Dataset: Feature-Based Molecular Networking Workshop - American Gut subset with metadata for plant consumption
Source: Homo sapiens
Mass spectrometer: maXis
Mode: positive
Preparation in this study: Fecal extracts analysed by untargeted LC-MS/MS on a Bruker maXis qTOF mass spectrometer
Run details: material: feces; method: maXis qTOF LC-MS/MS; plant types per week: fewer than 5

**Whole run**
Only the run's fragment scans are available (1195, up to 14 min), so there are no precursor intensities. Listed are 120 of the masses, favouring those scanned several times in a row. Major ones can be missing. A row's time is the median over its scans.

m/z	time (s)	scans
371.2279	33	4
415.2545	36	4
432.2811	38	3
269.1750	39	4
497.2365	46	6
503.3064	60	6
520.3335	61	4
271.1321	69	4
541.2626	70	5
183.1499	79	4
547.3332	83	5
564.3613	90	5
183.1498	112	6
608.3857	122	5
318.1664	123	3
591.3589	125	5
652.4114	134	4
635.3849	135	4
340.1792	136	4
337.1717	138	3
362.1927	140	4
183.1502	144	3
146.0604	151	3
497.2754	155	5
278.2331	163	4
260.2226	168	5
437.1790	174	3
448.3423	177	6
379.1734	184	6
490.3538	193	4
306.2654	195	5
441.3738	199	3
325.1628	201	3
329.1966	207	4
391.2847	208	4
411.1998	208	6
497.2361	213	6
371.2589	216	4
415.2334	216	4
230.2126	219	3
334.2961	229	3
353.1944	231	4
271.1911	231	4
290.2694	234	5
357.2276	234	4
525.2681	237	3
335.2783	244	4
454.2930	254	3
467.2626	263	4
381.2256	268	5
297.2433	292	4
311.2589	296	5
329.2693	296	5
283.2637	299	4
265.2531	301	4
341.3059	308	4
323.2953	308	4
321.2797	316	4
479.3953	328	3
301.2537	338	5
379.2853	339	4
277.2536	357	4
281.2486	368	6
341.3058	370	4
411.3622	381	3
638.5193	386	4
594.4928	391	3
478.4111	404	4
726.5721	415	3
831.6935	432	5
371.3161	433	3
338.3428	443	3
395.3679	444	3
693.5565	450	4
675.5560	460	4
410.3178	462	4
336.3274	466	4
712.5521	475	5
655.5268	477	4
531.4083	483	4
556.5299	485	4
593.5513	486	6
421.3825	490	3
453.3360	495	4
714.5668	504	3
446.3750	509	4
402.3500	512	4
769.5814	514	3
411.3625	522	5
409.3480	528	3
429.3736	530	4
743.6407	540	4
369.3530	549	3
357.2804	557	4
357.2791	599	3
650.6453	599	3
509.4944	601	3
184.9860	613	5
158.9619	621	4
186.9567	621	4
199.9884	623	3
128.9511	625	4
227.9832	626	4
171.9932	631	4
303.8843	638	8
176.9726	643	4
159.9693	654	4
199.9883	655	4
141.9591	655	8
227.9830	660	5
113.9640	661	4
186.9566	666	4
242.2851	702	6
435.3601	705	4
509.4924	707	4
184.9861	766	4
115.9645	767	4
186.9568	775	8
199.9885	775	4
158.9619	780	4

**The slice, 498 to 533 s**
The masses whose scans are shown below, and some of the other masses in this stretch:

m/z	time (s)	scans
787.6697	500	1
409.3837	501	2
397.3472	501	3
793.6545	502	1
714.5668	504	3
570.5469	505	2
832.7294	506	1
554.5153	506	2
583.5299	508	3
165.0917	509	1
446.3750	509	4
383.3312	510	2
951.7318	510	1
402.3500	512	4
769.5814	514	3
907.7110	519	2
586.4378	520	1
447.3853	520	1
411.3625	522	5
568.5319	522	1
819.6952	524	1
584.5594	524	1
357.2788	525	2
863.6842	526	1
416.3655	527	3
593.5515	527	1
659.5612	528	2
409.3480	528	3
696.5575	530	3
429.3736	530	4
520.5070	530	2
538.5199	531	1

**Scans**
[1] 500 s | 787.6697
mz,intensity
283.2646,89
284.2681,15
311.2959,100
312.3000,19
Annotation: Tentatively CCCCCCCCCCCCCCCCCC(=O)OCCOCCOCCOCCOCCOCCOC(=O)CCCCCCCCCCCCCCC or a related isomer (C46H90O9, [M+H]+). Estimated probability 0.65.
Annotated peaks:
  m/z 283.2646 C18H35O2+
  m/z 311.2959 C20H39O2+

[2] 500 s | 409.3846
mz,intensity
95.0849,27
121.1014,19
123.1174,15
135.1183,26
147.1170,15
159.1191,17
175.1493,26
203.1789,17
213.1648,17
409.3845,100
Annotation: Tentative composition C30H49+.

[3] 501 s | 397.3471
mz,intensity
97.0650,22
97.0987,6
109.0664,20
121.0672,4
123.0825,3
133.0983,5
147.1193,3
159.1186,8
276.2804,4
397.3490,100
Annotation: Ion formula C28H45O+; adduct and structure open. A better scan would help confirm this.

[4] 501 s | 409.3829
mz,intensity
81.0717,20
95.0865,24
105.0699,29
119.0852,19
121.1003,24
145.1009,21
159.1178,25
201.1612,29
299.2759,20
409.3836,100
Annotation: Tentative composition C30H49+.

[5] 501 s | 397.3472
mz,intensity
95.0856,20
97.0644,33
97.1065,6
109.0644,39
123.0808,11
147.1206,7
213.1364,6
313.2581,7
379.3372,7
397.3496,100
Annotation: Ion formula C28H45O+; adduct and structure open. Estimated probability 0.96. Likely class: Steroids and steroid derivatives.
Ranked candidates for C28H44O [M+H]+:
  C=CC(C)CCCC(C)C1CCC2C3CCC4=CC(=O)CCC4(C)C3CCC12C, p=15%
  C=C(C)C(C)CCC(C)C1CCC2C3CCC4=CC(=O)CCC4(C)C3CCC12C, p=8%
  CC(C)=C(C)CCC(C)C1CCC2C3CCC4=CC(=O)CCC4(C)C3CCC12C, p=8%
  CC(C)C(C)C=CC(C)C1CCC2C3CCC4=CC(=O)CCC4(C)C3CCC12C, p=7%
  not listed, p=62%
Annotated peaks:
  m/z 95.0856 C7H11+
  m/z 97.0644 C6H9O+
  m/z 109.0644 C7H9O+
  m/z 123.0808 C8H11O+
  m/z 379.3372 C28H43+ (H2O lost)
  m/z 397.3496 precursor

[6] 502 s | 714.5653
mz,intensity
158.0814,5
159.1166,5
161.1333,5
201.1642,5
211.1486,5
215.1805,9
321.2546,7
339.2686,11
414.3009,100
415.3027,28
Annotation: Ion C44H76NO6+, likely [M+H]+ of C44H75NO6; structure open. Estimated probability 0.94. Likely class: Steroids and steroid derivatives.
Ranked candidates for C44H75NO6 [M+H]+:
  CCCCCCCCC=CCCCCCCCC(=O)OC1CCC2(C)C(CCC3C2CC(O)C2(C)C(C(C)CCC(=O)NCC(=O)O)CCC32)C1 (in silico), p=10%
  CCCCCCCCC=CCCCCCCCC(=O)OC1CC2C(CCC3CC(O)CCC32C)C2CCC(C(C)CCC(=O)NCC(=O)O)C12C (in silico), p=3%
  not listed, p=87%
Annotated peaks:
  m/z 158.0814 C7H12NO3+
  m/z 159.1166 C12H15+
  m/z 161.1333 C12H17+
  m/z 201.1642 C15H21+
  m/z 211.1486 C16H19+
  m/z 215.1805 C16H23+
  m/z 339.2686 C24H35O+
  m/z 414.3009 C26H40NO3+

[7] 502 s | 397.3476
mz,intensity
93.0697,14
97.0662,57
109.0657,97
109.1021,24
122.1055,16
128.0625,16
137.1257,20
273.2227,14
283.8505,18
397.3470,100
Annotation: Tentative composition C28H45O+. Estimated probability 0.84. Likely class: Steroids and steroid derivatives.
Ranked candidates for C28H44O [M+H]+:
  C=C(C)C(C)CCC(C)C1CCC2C3CCC4=CC(=O)CCC4(C)C3CCC12C, p=14%
  CC(C)C(C)C=CC(C)C1CCC2C3CCC4=CC(=O)CCC4(C)C3CCC12C, p=9%
  C=CC(C)CCCC(C)C1CCC2C3CCC4=CC(=O)CCC4(C)C3CCC12C, p=9%
  CC(C)=C(C)CCC(C)C1CCC2C3CCC4=CC(=O)CCC4(C)C3CCC12C, p=4%
  Ergosta-4,24(28)-dien-3-one, C=C(CCC(C)C1CCC2C3CCC4=CC(=O)CCC4(C)C3CCC12C)C(C)C, p=3%
  not listed, p=61%
Annotated peaks:
  m/z 93.0697 C7H9+
  m/z 97.0662 C6H9O+
  m/z 109.0657 C7H9O+
  m/z 109.1021 C8H13+
  m/z 128.0625 C10H8+•
  m/z 273.2227 C19H29O+
  m/z 397.3470 precursor

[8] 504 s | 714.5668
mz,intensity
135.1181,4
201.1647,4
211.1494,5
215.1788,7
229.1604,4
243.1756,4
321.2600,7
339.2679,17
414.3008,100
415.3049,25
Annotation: Ion C44H76NO6+, likely [M+H]+ of C44H75NO6; structure open. Estimated probability 0.91. Likely class: Steroids and steroid derivatives.
Ranked candidates for C44H75NO6 [M+H]+:
  CCCCCCCCC=CCCCCCCCC(=O)OC1CCC2(C)C(CCC3C2CC(O)C2(C)C(C(C)CCC(=O)NCC(=O)O)CCC32)C1 (in silico), p=14%
  not listed, p=86%
Annotated peaks:
  m/z 135.1181 C10H15+
  m/z 201.1647 C15H21+
  m/z 211.1494 C16H19+
  m/z 215.1788 C16H23+
  m/z 229.1604 C16H21O+
  m/z 243.1756 C17H23O+
  m/z 321.2600 C24H33+
  m/z 339.2679 C24H35O+
  m/z 414.3008 C26H40NO3+

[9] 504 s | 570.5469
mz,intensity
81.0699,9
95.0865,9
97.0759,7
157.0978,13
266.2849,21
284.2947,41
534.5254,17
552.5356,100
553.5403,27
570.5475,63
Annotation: A weak lead: Cer 35:0;O3, C35H71NO4, [M+H]+. Estimated probability 0.51.
Annotated peaks:
  m/z 81.0699 C6H9+
  m/z 95.0865 C7H11+
  m/z 266.2849 C18H36N+
  m/z 284.2947 C18H38NO+
  m/z 534.5254 C35H68NO2+ (2 H2O lost)
  m/z 552.5356 C35H70NO3+ (H2O lost)
  m/z 570.5475 precursor

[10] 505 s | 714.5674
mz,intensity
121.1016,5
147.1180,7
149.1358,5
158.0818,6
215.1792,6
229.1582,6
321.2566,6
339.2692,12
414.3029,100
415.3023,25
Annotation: Ion C44H76NO6+, likely [M+H]+ of C44H75NO6; structure open. Estimated probability 0.92. Likely class: Steroids and steroid derivatives.
Ranked candidates for C44H75NO6 [M+H]+:
  CCCCCCCCC=CCCCCCCCC(=O)OC1CCC2(C)C(CCC3C2CC(O)C2(C)C(C(C)CCC(=O)NCC(=O)O)CCC32)C1 (in silico), p=10%
  CCCCCCCCC=CCCCCCCCC(=O)OC1CC2C(CCC3CC(O)CCC32C)C2CCC(C(C)CCC(=O)NCC(=O)O)C12C (in silico), p=3%
  not listed, p=87%
Annotated peaks:
  m/z 121.1016 C9H13+
  m/z 147.1180 C11H15+
  m/z 158.0818 C7H12NO3+
  m/z 215.1792 C16H23+
  m/z 229.1582 C16H21O+
  m/z 321.2566 C24H33+
  m/z 339.2692 C24H35O+
  m/z 414.3029 C26H40NO3+

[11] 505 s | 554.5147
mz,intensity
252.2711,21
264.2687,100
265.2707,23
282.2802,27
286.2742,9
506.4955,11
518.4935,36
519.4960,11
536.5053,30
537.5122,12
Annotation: Ion C34H68NO4+, likely [M+H]+ of C34H67NO4; structure open. Estimated probability 0.95.
Annotated peaks:
  m/z 264.2687 C18H34N+
  m/z 282.2802 C18H36NO+
  m/z 286.2742 C17H36NO2+
  m/z 506.4955 C33H64NO2+ (CH4O2 lost)
  m/z 518.4935 C34H64NO2+ (2 H2O lost)
  m/z 536.5053 C34H66NO3+ (H2O lost)

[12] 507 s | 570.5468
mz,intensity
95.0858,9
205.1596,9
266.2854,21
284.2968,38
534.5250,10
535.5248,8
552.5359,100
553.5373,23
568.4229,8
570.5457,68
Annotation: A weak lead: Cer 35:0;O3, C35H71NO4, [M+H]+. Estimated probability 0.50.
Annotated peaks:
  m/z 95.0858 C7H11+
  m/z 205.1596 C14H21O+
  m/z 266.2854 C18H36N+
  m/z 284.2968 C18H38NO+
  m/z 534.5250 C35H68NO2+ (2 H2O lost)
  m/z 552.5359 C35H70NO3+ (H2O lost)
  m/z 570.5457 precursor

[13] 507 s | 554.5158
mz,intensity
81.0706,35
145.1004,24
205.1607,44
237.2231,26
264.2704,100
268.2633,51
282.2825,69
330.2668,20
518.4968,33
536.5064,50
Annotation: Ion C34H68NO4+, likely [M+H]+ of C34H67NO4; structure open. Estimated probability 0.87.
Annotated peaks:
  m/z 81.0706 C6H9+
  m/z 145.1004 C11H13+
  m/z 205.1607 C14H21O+
  m/z 237.2231 C16H29O+
  m/z 264.2704 C18H34N+
  m/z 268.2633 C17H34NO+
  m/z 330.2668 C18H36NO4+
  m/z 518.4968 C34H64NO2+ (2 H2O lost)
  m/z 536.5064 C34H66NO3+ (H2O lost)

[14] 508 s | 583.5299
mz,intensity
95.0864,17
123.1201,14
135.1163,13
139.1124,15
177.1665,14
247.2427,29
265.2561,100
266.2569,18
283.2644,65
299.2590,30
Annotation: Ion C36H71O5+, likely [M+H]+ of C36H70O5; structure open. Estimated probability 0.93. Likely class: Fatty Acyls.
Ranked candidates for C36H70O5 [M+H]+:
  12-(12-hydroxyoctadecanoyloxy)octadecanoic acid, CCCCCCC(O)CCCCCCCCCCC(=O)OC(CCCCCC)CCCCCCCCCCC(=O)O, p=13%
  12-(7-hydroxyoctadecanoyloxy)octadecanoic acid, CCCCCCCCCCCC(O)CCCCCC(=O)OC(CCCCCC)CCCCCCCCCCC(=O)O, p=6%
  not listed, p=81%
Annotated peaks:
  m/z 95.0864 C7H11+
  m/z 135.1163 C10H15+
  m/z 139.1124 C9H15O+
  m/z 247.2427 C18H31+
  m/z 283.2644 C18H35O2+
  m/z 299.2590 C18H35O3+

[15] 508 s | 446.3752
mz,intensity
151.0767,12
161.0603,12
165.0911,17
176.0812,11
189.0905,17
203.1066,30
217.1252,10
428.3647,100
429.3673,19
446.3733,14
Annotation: Tentative formulas, best first: C27H48N3O2+ 0.81; C25H53NO3P+ 0.10. If right, neutral C27H47N3O2, [M+H]+. If C27H48N3O2+: fragment formulas: 428.3647 C27H46N3O+, 203.1066 C13H15O2+, 176.0812 C9H10N3O+, 165.0911 C10H13O2+, 161.0603 C10H9O2+, 151.0767 C9H11O2+. Precursor loses H2O to 428.3647.

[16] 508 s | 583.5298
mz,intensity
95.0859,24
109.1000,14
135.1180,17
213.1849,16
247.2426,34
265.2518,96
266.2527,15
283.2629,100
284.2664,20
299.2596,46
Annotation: Ion C36H71O5+, likely [M+H]+ of C36H70O5; structure open. Estimated probability 0.95. Likely class: Fatty Acyls.
Ranked candidates for C36H70O5 [M+H]+:
  12-(12-hydroxyoctadecanoyloxy)octadecanoic acid, CCCCCCC(O)CCCCCCCCCCC(=O)OC(CCCCCC)CCCCCCCCCCC(=O)O, p=13%
  12-(7-hydroxyoctadecanoyloxy)octadecanoic acid, CCCCCCCCCCCC(O)CCCCCC(=O)OC(CCCCCC)CCCCCCCCCCC(=O)O, p=6%
  not listed, p=81%
Annotated peaks:
  m/z 95.0859 C7H11+
  m/z 135.1180 C10H15+
  m/z 213.1849 C13H25O2+
  m/z 247.2426 C18H31+
  m/z 265.2518 C18H33O+
  m/z 283.2629 C18H35O2+
  m/z 299.2596 C18H35O3+

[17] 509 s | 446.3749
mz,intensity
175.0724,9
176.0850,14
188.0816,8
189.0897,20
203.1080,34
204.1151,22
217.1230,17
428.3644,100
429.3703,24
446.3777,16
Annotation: C27H48N3O2+ fits the precursor's mass; [M+H]+ of C27H47N3O2. Structure not assigned.
Annotated peaks:
  m/z 188.0816 C10H10N3O+
  m/z 189.0897 C10H11N3O+•
  m/z 203.1080 C13H15O2+
  m/z 217.1230 C14H17O2+
  m/z 428.3644 C27H46N3O+ (H2O lost)
  m/z 446.3777 precursor

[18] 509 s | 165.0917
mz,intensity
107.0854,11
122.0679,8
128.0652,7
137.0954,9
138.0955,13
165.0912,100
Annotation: Tentative composition C10H13O2+.

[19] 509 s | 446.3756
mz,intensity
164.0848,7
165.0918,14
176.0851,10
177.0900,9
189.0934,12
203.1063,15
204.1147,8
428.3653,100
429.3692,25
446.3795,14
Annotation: Tentative formulas, best first: C27H48N3O2+ 0.72; C25H53NO3P+ 0.12. If right, neutral C27H47N3O2, [M+H]+. If C27H48N3O2+: assigned ions: 428.3653 C27H46N3O+, 204.1147 C11H14N3O+, 203.1063 C13H15O2+, 165.0918 C10H13O2+. Precursor loses H2O to 428.3653.

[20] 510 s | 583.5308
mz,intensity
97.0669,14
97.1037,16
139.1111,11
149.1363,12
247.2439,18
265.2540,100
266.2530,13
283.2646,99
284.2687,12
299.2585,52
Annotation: Ion C36H71O5+, likely [M+H]+ of C36H70O5; structure open. Estimated probability 0.92. Likely class: Fatty Acyls.
Ranked candidates for C36H70O5 [M+H]+:
  12-(12-hydroxyoctadecanoyloxy)octadecanoic acid, CCCCCCC(O)CCCCCCCCCCC(=O)OC(CCCCCC)CCCCCCCCCCC(=O)O, p=13%
  12-(7-hydroxyoctadecanoyloxy)octadecanoic acid, CCCCCCCCCCCC(O)CCCCCC(=O)OC(CCCCCC)CCCCCCCCCCC(=O)O, p=6%
  not listed, p=81%
Annotated peaks:
  m/z 139.1111 C9H15O+
  m/z 247.2439 C18H31+
  m/z 265.2540 C18H33O+
  m/z 283.2646 C18H35O2+
  m/z 299.2585 C18H35O3+

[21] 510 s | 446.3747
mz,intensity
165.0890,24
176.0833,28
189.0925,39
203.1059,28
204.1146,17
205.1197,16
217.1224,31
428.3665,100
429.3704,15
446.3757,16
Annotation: Tentative formulas, best first: C27H48N3O2+ 0.81; C25H53NO3P+ 0.10. If right, neutral C27H47N3O2, [M+H]+. If C27H48N3O2+: assigned ions: 428.3665 C27H46N3O+, 217.1224 C14H17O2+, 204.1146 C11H14N3O+, 189.0925 C12H13O2+. Precursor loses H2O to 428.3665.

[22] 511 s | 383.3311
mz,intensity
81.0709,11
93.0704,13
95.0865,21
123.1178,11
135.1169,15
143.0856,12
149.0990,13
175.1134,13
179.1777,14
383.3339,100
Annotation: Ion formula C27H43O+; adduct and structure open.

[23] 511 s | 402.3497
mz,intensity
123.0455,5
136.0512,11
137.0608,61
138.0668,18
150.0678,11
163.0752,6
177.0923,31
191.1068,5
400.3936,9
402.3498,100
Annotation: Tentative formulas, best first: C23H49NO2P+ 0.09. Small ions: 123.0455 C7H7O2+.

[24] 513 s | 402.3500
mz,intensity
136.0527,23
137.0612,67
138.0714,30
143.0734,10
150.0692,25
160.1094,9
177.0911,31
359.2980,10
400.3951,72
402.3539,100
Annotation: Small ions: 137.0612 C8H9O2+.

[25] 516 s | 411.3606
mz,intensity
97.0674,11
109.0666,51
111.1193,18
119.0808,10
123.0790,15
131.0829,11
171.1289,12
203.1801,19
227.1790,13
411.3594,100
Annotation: Small ions: 119.0808 C4H11N2O2+.

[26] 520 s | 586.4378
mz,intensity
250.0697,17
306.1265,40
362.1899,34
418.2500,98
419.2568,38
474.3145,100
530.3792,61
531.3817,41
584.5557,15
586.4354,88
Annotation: Unassigned.

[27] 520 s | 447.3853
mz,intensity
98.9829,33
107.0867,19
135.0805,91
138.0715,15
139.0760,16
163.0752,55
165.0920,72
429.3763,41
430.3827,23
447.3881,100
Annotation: Ion formula C29H51O3+; adduct and structure open. Estimated probability 0.97.
Ranked candidates for C29H50O3 [M+H]+:
  Tocopherylquinone, CC1=C(C)C(=O)C(CCC(C)(O)CCCC(C)CCCC(C)CCCC(C)C)=C(C)C1=O, p=46%
  Cc1c(O)c(C)c2c(c1CO)OC(C)(CCCC(C)CCCC(C)CCCC(C)C)CC2, p=7%
  13-hydroxy-alpha-tocopherol, Cc1c(C)c2c(c(C)c1O)CCC(C)(CCCC(C)CCCC(C)CCCC(C)CO)O2, p=6%
  CCCCCCCCCCCCCCCCC(C)(O)CCC1=C(C)C(=O)C(C)=C(C)C1=O, p=4%
  Cc1c(C)c2c(c(C)c1O)CCC(C)(CCCC(C)CC(O)CC(C)CCCC(C)C)O2, p=4%
  not listed, p=33%
Annotated peaks:
  m/z 107.0867 C8H11+
  m/z 135.0805 C9H11O+
  m/z 139.0760 C8H11O2+
  m/z 163.0752 C10H11O2+
  m/z 165.0920 C10H13O2+
  m/z 429.3763 C29H49O2+ (H2O lost)
  m/z 430.3827 C29H50O2+•
  m/z 447.3881 precursor

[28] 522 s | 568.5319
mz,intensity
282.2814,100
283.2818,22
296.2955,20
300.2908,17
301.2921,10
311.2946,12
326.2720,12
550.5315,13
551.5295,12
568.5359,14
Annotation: Ion C35H70NO4+, likely [M+H]+ of C35H69NO4; structure open. Estimated probability 0.85.
Annotated peaks:
  m/z 282.2814 C18H36NO+
  m/z 296.2955 C19H38NO+
  m/z 300.2908 C18H38NO2+
  m/z 311.2946 C20H39O2+
  m/z 326.2720 C19H36NO3+
  m/z 568.5359 precursor

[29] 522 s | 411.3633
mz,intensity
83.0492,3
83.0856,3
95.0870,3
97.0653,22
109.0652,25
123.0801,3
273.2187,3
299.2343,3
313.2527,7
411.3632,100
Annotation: Ion C29H47O+, likely [M+H]+ of C29H46O; structure open. Estimated probability 0.96. Likely class: Steroids and steroid derivatives.
Ranked candidates for C29H46O [M+H]+:
  Stigmasta-4,22-dien-3-one, CCC(C=CC(C)C1CCC2C3CCC4=CC(=O)CCC4(C)C3CCC12C)C(C)C, p=21%
  C=C(CCC(C)C1CCC2C3CCC4=CC(=O)CCC4(C)C3CCC12C)C(C)CC, p=3%
  not listed, p=76%
Annotated peaks:
  m/z 83.0492 C5H7O+
  m/z 83.0856 C6H11+
  m/z 97.0653 C6H9O+
  m/z 109.0652 C7H9O+
  m/z 123.0801 C8H11O+
  m/z 313.2527 C22H33O+ (C7H14 lost)
  m/z 411.3632 precursor

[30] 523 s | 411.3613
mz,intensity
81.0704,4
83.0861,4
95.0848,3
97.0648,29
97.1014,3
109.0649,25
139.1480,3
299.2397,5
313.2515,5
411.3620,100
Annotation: Ion C29H47O+, likely [M+H]+ of C29H46O; structure open. Estimated probability 0.95.
Ranked candidates for C29H46O [M+H]+:
  Stigmasta-4,22-dien-3-one, CCC(C=CC(C)C1CCC2C3CCC4=CC(=O)CCC4(C)C3CCC12C)C(C)C, p=21%
  C=C(CCC(C)C1CCC2C3CCC4=CC(=O)CCC4(C)C3CCC12C)C(C)CC, p=3%
  not listed, p=76%
Annotated peaks:
  m/z 81.0704 C6H9+
  m/z 83.0861 C6H11+
  m/z 95.0848 C7H11+
  m/z 97.0648 C6H9O+
  m/z 97.1014 C7H13+
  m/z 109.0649 C7H9O+
  m/z 139.1480 C10H19+
  m/z 299.2397 C21H31O+
  m/z 313.2515 C22H33O+ (C7H14 lost)
  m/z 411.3620 precursor

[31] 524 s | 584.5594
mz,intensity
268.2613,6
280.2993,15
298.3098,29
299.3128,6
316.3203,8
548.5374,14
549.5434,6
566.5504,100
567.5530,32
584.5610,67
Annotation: Ion C36H74NO4+, likely [M+H]+ of C36H73NO4; structure open. Estimated probability 0.99. Likely class: Sphingolipids.
Annotated peaks:
  m/z 280.2993 C19H38N+
  m/z 298.3098 C19H40NO+
  m/z 316.3203 C19H42NO2+
  m/z 548.5374 C36H70NO2+ (2 H2O lost)
  m/z 566.5504 C36H72NO3+ (H2O lost)
  m/z 584.5610 precursor

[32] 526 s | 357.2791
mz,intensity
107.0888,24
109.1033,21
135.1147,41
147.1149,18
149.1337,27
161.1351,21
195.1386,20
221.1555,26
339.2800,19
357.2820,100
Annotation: Tentative composition C24H37O2+.

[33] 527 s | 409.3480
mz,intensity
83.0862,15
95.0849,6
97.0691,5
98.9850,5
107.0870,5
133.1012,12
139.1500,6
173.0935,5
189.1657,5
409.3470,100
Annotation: Tentative composition C29H45O+.

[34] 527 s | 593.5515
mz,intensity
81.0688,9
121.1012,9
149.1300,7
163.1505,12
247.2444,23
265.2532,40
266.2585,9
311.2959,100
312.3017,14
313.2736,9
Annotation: Ion formula C38H73O4+; adduct and structure open. Estimated probability 0.99. Likely class: Fatty Acyls.
Annotated peaks:
  m/z 121.1012 C9H13+
  m/z 247.2444 C18H31+
  m/z 265.2532 C18H33O+
  m/z 311.2959 C20H39O2+
  m/z 313.2736 C19H37O3+

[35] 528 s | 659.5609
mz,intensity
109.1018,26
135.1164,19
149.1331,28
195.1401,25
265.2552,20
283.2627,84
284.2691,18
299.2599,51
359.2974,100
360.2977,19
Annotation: Tentative composition C42H75O5+.
Annotated peaks:
  m/z 109.1018 C8H13+
  m/z 135.1164 C10H15+
  m/z 149.1331 C11H17+
  m/z 265.2552 C18H33O+
  m/z 283.2627 C18H35O2+
  m/z 299.2599 C18H35O3+
  m/z 359.2974 C24H39O2+

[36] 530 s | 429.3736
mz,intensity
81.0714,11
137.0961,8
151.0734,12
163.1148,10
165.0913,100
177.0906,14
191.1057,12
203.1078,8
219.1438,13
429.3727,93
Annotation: Ion formula C29H49O2+; adduct and structure open. Estimated probability 0.99.
Annotated peaks:
  m/z 137.0961 C9H13O+
  m/z 165.0913 C10H13O2+
  m/z 177.0906 C11H13O2+
  m/z 191.1057 C12H15O2+
  m/z 203.1078 C13H15O2+
  m/z 429.3727 precursor

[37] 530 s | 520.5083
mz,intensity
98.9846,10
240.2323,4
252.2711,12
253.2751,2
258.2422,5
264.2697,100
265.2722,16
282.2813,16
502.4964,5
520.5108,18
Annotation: Ion formula C34H66NO2+; adduct and structure open. Estimated probability 1.00. Likely class: Sphingolipids.
Annotated peaks:
  m/z 240.2323 C15H30NO+
  m/z 258.2422 C15H32NO2+
  m/z 264.2697 C18H34N+
  m/z 282.2813 C18H36NO+
  m/z 502.4964 C34H64NO+ (H2O lost)
  m/z 520.5108 precursor

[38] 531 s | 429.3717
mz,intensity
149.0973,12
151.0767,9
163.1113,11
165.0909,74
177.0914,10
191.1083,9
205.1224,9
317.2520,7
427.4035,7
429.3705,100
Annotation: Ion formula C29H49O2+; adduct and structure open. Estimated probability 0.98. Likely class: Prenol lipids.
Ranked candidates for C29H48O2 [M+H]+:
  Cc1c(C)c2c(c(C)c1O)CCC(C)(C=CCC(C)CCCC(C)CCCC(C)C)O2, p=26%
  not listed, p=74%
Annotated peaks:
  m/z 149.0973 C10H13O+
  m/z 151.0767 C9H11O2+
  m/z 163.1113 C11H15O+
  m/z 165.0909 C10H13O2+
  m/z 177.0914 C11H13O2+
  m/z 191.1083 C12H15O2+
  m/z 205.1224 C13H17O2+
  m/z 429.3705 precursor

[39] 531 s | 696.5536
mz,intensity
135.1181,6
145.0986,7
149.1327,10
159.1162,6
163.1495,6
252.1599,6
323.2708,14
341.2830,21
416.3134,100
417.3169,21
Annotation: Ion formula C44H74NO5+; adduct and structure open.

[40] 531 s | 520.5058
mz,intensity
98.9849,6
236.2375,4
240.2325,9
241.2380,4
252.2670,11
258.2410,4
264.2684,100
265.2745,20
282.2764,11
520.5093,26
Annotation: Tentative composition C34H66NO2+. This ion alone may not settle the call. Estimated probability 0.71.
Annotated peaks:
  m/z 236.2375 C16H30N+
  m/z 240.2325 C15H30NO+
  m/z 264.2684 C18H34N+
  m/z 520.5093 precursor

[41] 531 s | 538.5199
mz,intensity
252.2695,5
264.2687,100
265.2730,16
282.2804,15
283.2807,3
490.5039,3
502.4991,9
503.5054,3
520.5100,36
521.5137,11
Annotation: Lipid: Cer 18:1;O2/16:0 (C34H67NO3, [M+H]+).
Annotated peaks:
  m/z 252.2695 C17H34N+
  m/z 264.2687 C18H34N+
  m/z 282.2804 C18H36NO+
  m/z 502.4991 C34H64NO+ (2 H2O lost)
  m/z 520.5100 C34H66NO2+ (H2O lost)

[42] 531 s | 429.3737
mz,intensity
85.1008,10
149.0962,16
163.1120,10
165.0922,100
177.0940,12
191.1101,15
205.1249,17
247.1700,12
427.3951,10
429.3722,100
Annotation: Ion formula C29H49O2+; adduct and structure open. Estimated probability 0.99. Likely class: Prenol lipids.
Ranked candidates:
  Cc1c(C)c2c(c(C)c1O)C=CC(C)(CCCC(C)CCCC(C)CCCC(C)C)O2 as [M+H]+, p=12%
  Tocopherylquinone, CC1=C(C)C(=O)C(CCC(C)(O)CCCC(C)CCCC(C)CCCC(C)C)=C(C)C1=O as [M+H-H2O]+, p=9%
  Cc1c(C)c2c(c(C)c1O)CCC(C)(CCCC(C)CCCC(C)CCCC(C)(C)O)O2 as [M+H-H2O]+, p=4%
  13-hydroxy-alpha-tocopherol, Cc1c(C)c2c(c(C)c1O)CCC(C)(CCCC(C)CCCC(C)CCCC(C)CO)O2 as [M+H-H2O]+, p=3%
  not listed, p=72%
Annotated peaks:
  m/z 85.1008 C6H13+
  m/z 149.0962 C10H13O+
  m/z 163.1120 C11H15O+
  m/z 165.0922 C10H13O2+
  m/z 247.1700 C16H23O2+
  m/z 429.3722 precursor

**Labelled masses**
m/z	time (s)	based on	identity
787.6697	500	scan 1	tentatively CCCCCCCCCCCCCCCCCC(=O)OCCOCCOCCOCCOCCOCCOC(=O)CCCCCCCCCCCCCCC or an isomer, C46H90O9 [M+H]+, usually a lab contaminant
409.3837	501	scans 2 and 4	tentatively C30H49+
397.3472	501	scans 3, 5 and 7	probably C28H45O+
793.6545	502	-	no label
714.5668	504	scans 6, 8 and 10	probably C44H75NO6 [M+H]+
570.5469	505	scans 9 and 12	tentatively Cer 35:0;O3, C35H71NO4 [M+H]+
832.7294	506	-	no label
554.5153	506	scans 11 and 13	probably C34H67NO4 [M+H]+
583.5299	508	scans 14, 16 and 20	probably C36H70O5 [M+H]+
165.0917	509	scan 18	tentatively C10H13O2+
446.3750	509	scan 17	probably C27H47N3O2 [M+H]+
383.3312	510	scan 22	probably C27H43O+
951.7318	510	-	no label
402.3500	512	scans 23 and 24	no label
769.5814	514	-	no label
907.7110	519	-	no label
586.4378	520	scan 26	no label
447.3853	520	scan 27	C29H51O3+
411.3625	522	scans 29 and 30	probably C29H46O [M+H]+
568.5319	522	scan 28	probably C35H69NO4 [M+H]+
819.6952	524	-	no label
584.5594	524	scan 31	probably C36H73NO4 [M+H]+
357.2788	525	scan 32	tentatively C24H37O2+
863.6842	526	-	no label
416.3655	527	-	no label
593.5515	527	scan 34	C38H73O4+
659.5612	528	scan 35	tentatively C42H75O5+
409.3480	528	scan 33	tentatively C29H45O+
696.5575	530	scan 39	probably C44H74NO5+
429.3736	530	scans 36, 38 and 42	C29H49O2+
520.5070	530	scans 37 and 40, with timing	probably [M+H-H2O]+ of the molecule that gives 538.5199 (Cer 18:1;O2/16:0)
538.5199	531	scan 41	Cer 18:1;O2/16:0, C34H67NO3 [M+H]+

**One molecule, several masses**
- At 531 s, 2 masses probably come from one molecule, Cer 18:1;O2/16:0 (C34H67NO3): 538.5199 [M+H]+ and 520.5070 [M+H-H2O]+.